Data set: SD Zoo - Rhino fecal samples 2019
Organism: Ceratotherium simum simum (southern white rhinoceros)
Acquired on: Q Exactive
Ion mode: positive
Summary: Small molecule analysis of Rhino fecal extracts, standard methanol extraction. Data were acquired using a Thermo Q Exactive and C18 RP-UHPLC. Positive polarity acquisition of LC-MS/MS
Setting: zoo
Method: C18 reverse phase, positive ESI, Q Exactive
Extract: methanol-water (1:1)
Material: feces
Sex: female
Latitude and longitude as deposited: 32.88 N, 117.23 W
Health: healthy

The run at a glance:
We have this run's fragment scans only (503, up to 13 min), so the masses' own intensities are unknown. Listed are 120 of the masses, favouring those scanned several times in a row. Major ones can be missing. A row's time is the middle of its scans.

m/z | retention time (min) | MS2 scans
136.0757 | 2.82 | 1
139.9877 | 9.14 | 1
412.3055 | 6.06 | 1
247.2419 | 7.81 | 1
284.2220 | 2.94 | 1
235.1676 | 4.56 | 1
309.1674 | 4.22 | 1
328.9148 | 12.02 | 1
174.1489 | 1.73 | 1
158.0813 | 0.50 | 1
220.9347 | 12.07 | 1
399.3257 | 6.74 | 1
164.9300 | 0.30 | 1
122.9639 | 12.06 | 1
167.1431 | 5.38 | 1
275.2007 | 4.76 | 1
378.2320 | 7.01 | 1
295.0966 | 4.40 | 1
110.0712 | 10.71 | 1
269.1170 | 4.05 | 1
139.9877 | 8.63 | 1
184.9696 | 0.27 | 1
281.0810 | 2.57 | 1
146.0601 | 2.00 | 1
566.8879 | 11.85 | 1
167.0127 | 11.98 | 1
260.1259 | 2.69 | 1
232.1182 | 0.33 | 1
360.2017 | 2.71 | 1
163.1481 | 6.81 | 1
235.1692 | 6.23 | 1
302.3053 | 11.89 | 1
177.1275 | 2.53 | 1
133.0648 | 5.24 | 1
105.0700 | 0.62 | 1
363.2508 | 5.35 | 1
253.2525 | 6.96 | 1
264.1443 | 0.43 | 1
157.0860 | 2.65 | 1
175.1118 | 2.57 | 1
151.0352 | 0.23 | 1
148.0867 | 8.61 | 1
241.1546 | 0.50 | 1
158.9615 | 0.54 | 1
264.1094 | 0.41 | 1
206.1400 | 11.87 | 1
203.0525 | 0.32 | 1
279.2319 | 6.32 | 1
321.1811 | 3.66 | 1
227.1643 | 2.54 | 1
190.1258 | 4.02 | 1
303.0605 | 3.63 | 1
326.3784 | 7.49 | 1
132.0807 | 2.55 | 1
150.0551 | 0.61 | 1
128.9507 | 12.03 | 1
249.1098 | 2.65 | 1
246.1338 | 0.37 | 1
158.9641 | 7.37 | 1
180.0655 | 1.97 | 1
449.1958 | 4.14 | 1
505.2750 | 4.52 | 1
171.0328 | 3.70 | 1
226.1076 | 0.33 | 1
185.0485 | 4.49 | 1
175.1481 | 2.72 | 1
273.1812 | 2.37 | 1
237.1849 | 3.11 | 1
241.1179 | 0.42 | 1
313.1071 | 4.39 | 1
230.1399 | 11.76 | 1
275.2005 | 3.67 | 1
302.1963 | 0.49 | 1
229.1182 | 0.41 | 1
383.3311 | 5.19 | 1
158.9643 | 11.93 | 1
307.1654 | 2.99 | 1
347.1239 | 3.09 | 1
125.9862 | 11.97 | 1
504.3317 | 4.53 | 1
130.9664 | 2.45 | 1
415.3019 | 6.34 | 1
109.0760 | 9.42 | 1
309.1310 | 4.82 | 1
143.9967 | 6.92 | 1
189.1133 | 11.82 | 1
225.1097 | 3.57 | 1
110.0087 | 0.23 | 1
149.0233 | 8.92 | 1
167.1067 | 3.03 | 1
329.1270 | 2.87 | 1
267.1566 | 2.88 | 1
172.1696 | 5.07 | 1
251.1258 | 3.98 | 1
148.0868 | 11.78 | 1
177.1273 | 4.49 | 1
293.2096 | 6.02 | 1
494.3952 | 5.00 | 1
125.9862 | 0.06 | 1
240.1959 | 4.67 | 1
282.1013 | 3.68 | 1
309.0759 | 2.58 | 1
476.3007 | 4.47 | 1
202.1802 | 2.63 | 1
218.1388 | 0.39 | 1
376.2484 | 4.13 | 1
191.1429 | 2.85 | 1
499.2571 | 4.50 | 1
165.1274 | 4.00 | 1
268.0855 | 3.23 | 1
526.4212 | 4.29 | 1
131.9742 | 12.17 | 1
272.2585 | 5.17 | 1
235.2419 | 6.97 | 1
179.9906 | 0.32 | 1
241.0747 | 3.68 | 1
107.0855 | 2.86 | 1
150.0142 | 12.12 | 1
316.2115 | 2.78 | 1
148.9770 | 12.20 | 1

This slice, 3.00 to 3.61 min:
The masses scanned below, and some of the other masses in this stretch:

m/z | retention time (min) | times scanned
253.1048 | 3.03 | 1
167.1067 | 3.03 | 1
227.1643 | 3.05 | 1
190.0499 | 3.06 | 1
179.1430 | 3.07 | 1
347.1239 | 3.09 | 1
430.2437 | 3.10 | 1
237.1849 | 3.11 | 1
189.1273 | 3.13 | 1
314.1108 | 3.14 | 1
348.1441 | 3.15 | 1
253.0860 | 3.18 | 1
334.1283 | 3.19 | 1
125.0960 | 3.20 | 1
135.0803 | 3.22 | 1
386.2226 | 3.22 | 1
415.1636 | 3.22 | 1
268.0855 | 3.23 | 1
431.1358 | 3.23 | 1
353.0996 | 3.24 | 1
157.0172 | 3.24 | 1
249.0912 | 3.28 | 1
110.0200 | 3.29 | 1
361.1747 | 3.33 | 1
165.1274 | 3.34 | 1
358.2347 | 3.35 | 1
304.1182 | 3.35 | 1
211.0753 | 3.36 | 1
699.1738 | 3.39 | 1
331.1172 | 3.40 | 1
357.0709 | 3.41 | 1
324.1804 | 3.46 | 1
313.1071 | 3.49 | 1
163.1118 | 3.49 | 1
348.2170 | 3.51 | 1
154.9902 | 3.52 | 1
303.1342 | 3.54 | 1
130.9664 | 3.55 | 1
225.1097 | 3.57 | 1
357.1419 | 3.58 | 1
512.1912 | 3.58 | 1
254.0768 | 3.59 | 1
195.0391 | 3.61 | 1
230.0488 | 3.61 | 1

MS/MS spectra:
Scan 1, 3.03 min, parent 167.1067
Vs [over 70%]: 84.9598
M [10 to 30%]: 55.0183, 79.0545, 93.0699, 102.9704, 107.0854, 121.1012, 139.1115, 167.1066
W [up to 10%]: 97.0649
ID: Composition C10H15O2+; not identified further. Much of the strong signal is not assigned to this ion.

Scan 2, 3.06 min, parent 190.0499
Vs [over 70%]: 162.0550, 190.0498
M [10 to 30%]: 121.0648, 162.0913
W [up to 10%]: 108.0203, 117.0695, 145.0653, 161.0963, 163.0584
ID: [M+H]+ of C10H7NO3; best candidate, uncertain: Kynurenic acid, O=C(O)c1cc(=O)c2ccccc2[nH]1.
Fragment ions:
162.0550 C9H8NO2+ (CO lost)
190.0498 C10H8NO3+ precursor
Ranked candidates for C10H7NO3 [M+H]+:
Kynurenic acid, O=C(O)c1cc(=O)c2ccccc2[nH]1 (53%)
8-hydroxy-2-quinolinecarboxylic acid, O=C(O)c1ccc2cccc(O)c2n1 (7%)
none of these (40%)

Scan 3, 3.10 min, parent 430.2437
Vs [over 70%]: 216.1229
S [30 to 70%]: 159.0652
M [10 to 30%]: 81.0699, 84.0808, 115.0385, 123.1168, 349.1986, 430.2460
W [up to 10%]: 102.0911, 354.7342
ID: Likely COC(=O)CCC(=O)OCCN1C(C)(C)CC(OC(=O)CCC(=O)OC)CC1(C)C (C21H35NO8, [M+H]+). Likely class: Carboxylic acids and derivatives.
Fragment ions:
81.0699 C6H9+
84.0808 C5H10N+ tetrahydropyridinium (piperidine type)
102.0911 C5H12NO+
115.0385 C5H7O3+
123.1168 C9H15+
159.0652 C7H11O4+
216.1229 C10H18NO4+
430.2460 C21H36NO8+ precursor
Ranked candidates for C21H35NO8 [M+H]+:
COC(=O)CCC(=O)OCCN1C(C)(C)CC(OC(=O)CCC(=O)OC)CC1(C)C (76%)
none of these (24%)

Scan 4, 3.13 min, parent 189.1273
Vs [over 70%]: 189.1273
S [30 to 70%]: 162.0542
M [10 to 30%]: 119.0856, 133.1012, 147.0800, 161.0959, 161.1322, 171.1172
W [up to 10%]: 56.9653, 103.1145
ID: Composition C13H17O+; not identified further.
Fragment ions:
119.0856 C9H11+ (C4H6O lost)
133.1012 C10H13+ (C3H4O lost)
147.0800 C10H11O+ (C3H6 lost)
161.0959 C11H13O+ (C2H4 lost)
161.1322 C12H17+ (CO lost)
171.1172 C13H15+ (H2O lost)
189.1273 C13H17O+ precursor

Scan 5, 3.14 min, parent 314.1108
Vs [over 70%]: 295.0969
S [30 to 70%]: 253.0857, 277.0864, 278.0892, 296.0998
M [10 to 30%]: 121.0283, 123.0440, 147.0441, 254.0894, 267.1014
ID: Best ion formula, uncertain: C18H17O5+. What was isolated is the M+1 isotope of that ion.

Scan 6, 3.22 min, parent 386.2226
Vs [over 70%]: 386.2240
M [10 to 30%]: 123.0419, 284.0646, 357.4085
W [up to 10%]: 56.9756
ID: Best ion formula, uncertain: C25H28N3O+. A better scan would help confirm this.

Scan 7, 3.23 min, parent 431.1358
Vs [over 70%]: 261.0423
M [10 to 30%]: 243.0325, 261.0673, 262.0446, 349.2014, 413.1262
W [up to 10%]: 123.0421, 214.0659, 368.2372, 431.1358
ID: Neutral losses: H2O to 413.1262. Formula candidates: C18H24N4NaO5S+ 0.10. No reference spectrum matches.

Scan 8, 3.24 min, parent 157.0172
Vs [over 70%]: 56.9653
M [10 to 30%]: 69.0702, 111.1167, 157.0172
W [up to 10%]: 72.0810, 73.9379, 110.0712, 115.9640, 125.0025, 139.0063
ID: Likely inorganic or metal-containing ion.

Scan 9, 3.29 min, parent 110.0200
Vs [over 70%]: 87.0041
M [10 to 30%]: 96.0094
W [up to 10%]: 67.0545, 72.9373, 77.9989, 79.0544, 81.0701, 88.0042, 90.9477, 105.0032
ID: Likely inorganic or metal-containing ion. A better scan would help confirm this.

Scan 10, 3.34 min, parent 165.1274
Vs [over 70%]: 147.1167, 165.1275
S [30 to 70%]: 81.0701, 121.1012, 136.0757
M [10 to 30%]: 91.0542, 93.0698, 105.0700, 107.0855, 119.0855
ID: Ion C11H17O+, likely [M+H]+ of C11H16O; structure open. Likely class: Organooxygen compounds.
Fragment ions:
81.0701 C6H9+ (C5H8O lost)
91.0542 C7H7+ (C4H10O lost)
93.0698 C7H9+ (C4H8O lost)
105.0700 C8H9+ (C3H8O lost)
107.0855 C8H11+ (C3H6O lost)
119.0855 C9H11+ (C2H6O lost)
121.1012 C9H13+ (C2H4O lost)
147.1167 C11H15+ (H2O lost)
165.1275 C11H17O+ precursor
Ranked candidates for C11H16O [M+H]+:
bicyclo[5.3.1]undec-7-en-2-one, O=C1CCCCC2=CCCC1C2 (10%)
none of these (90%)

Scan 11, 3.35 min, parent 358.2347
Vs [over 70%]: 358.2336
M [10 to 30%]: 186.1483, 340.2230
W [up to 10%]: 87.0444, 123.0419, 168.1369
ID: Best ion formula, uncertain: C17H32N3O5+. A better scan would help confirm this.
Fragment ions:
87.0444 C4H7O2+
123.0419 C5H5N3O+•
186.1483 C10H20NO2+ (C7H12N2O3 lost)
340.2230 C17H30N3O4+ (H2O lost)
358.2336 C17H32N3O5+ precursor

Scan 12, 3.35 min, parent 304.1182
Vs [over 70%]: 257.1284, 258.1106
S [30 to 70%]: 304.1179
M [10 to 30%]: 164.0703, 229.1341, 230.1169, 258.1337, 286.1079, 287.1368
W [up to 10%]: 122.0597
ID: Neutral losses: H2O to 286.1079, C2H2O3 to 230.1169. Low-mass fragments fit 122.0597 C7H8NO+. No formula scored well. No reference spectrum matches.

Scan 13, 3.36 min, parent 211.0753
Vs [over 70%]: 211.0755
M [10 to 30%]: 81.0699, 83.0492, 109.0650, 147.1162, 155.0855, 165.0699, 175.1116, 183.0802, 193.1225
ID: Best ion formula, uncertain: C14H11O2+.

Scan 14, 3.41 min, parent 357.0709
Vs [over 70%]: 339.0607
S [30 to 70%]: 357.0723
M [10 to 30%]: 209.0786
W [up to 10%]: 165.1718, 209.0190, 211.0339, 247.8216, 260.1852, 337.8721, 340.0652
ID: Neutral losses: H2O to 339.0607. Formula candidates: C13H19NaO8P+ 0.35. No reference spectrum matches.

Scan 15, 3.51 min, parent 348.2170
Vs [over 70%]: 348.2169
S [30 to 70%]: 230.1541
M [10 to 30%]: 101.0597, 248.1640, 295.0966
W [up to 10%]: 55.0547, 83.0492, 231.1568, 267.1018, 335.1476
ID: Best ion formula, uncertain: C20H30NO4+.
Fragment ions:
55.0547 C4H7+
83.0492 C5H7O+
101.0597 C5H9O2+
230.1541 C15H20NO+ (C5H10O3 lost)
248.1640 C15H22NO2+ (C5H8O2 lost)
348.2169 C20H30NO4+ precursor
Ranked candidates for C20H30NO4 [M]+:
O=C(O)CCCCCCCC=Cc1cccc[n+]1CCCCC(=O)O (in silico) (13%)
O=C(O)CCCCCCCC=Cc1ccc[n+](CCCCC(=O)O)c1 (in silico) (4%)
none of these (83%)

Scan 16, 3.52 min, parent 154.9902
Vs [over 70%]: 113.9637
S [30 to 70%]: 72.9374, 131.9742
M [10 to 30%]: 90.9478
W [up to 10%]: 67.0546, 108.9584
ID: Likely inorganic or metal-containing ion.

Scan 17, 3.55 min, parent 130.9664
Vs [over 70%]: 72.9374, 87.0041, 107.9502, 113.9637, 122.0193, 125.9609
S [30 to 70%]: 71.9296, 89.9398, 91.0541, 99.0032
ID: Probably not a sample metabolite as such: iron adduct ion, FeC2H5NO2+.

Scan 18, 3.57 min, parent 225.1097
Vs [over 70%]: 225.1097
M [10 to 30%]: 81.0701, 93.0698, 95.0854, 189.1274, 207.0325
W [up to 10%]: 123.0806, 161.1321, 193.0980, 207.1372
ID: Best ion formula, uncertain: C10H18NaO4+. A better scan would help confirm this.

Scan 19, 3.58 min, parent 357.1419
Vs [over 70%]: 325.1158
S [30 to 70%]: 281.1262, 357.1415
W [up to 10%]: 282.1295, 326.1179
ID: Ion C17H22N2NaO5+, likely [M+Na]+ of C17H22N2O5; structure open.
Fragment ions:
281.1262 C15H18N2NaO2+ (C2H4O3 lost)
325.1158 C16H18N2NaO4+ (CH4O lost)
357.1415 C17H22N2NaO5+ precursor

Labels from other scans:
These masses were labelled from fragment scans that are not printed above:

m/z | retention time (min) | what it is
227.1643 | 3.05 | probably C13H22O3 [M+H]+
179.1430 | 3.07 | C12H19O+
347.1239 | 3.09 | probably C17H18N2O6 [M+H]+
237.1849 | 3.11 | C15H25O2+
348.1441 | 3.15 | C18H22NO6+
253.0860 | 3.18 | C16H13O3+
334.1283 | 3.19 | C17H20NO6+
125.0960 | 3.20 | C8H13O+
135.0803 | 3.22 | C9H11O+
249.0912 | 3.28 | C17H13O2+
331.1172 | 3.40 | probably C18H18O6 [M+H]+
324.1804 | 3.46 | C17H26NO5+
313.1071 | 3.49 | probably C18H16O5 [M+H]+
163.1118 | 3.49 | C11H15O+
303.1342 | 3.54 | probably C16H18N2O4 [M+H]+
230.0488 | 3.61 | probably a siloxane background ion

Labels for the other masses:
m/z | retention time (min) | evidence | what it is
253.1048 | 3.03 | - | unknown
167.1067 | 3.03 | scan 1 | probably C10H15O2+ (the spectrum may be mixed)
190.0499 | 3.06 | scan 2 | tentatively Kynurenic acid, C10H7NO3 [M+H]+
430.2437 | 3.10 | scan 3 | likely COC(=O)CCC(=O)OCCN1C(C)(C)CC(OC(=O)CCC(=O)OC)CC1(C)C, C21H35NO8 [M+H]+, usually a lab contaminant
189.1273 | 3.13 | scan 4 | C13H17O+
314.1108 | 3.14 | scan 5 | perhaps an isotope peak of C18H17O5+
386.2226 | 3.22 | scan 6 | tentatively C25H28N3O+
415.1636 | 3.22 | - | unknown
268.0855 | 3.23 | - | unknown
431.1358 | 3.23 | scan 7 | unknown
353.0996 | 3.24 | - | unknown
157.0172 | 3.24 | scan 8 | probably an inorganic or metal-containing ion
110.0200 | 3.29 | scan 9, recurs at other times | probably an inorganic or metal-containing ion (perhaps background, or a peak's tail)
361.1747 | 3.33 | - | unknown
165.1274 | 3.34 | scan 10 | probably C11H16O [M+H]+
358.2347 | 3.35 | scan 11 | tentatively C17H32N3O5+
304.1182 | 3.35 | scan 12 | unknown
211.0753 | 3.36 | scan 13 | tentatively C14H11O2+
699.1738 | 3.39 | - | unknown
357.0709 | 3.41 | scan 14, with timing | probably [M+2Na-H]+ of the molecule that gives 313.1071 (C18H16O5)
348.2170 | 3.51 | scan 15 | tentatively C20H30NO4+
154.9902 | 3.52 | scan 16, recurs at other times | probably an inorganic or metal-containing ion (perhaps background, or a peak's tail)
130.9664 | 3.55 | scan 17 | probably an iron adduct ion
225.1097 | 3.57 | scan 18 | tentatively C10H18NaO4+
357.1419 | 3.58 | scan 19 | probably C17H22N2O5 [M+Na]+
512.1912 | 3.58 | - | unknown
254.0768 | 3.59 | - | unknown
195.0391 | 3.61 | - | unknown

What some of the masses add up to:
- At 3.49 min, 2 masses probably come from one molecule, C18H16O5: 313.1071 [M+H]+ and 357.0709 [M+2Na-H]+.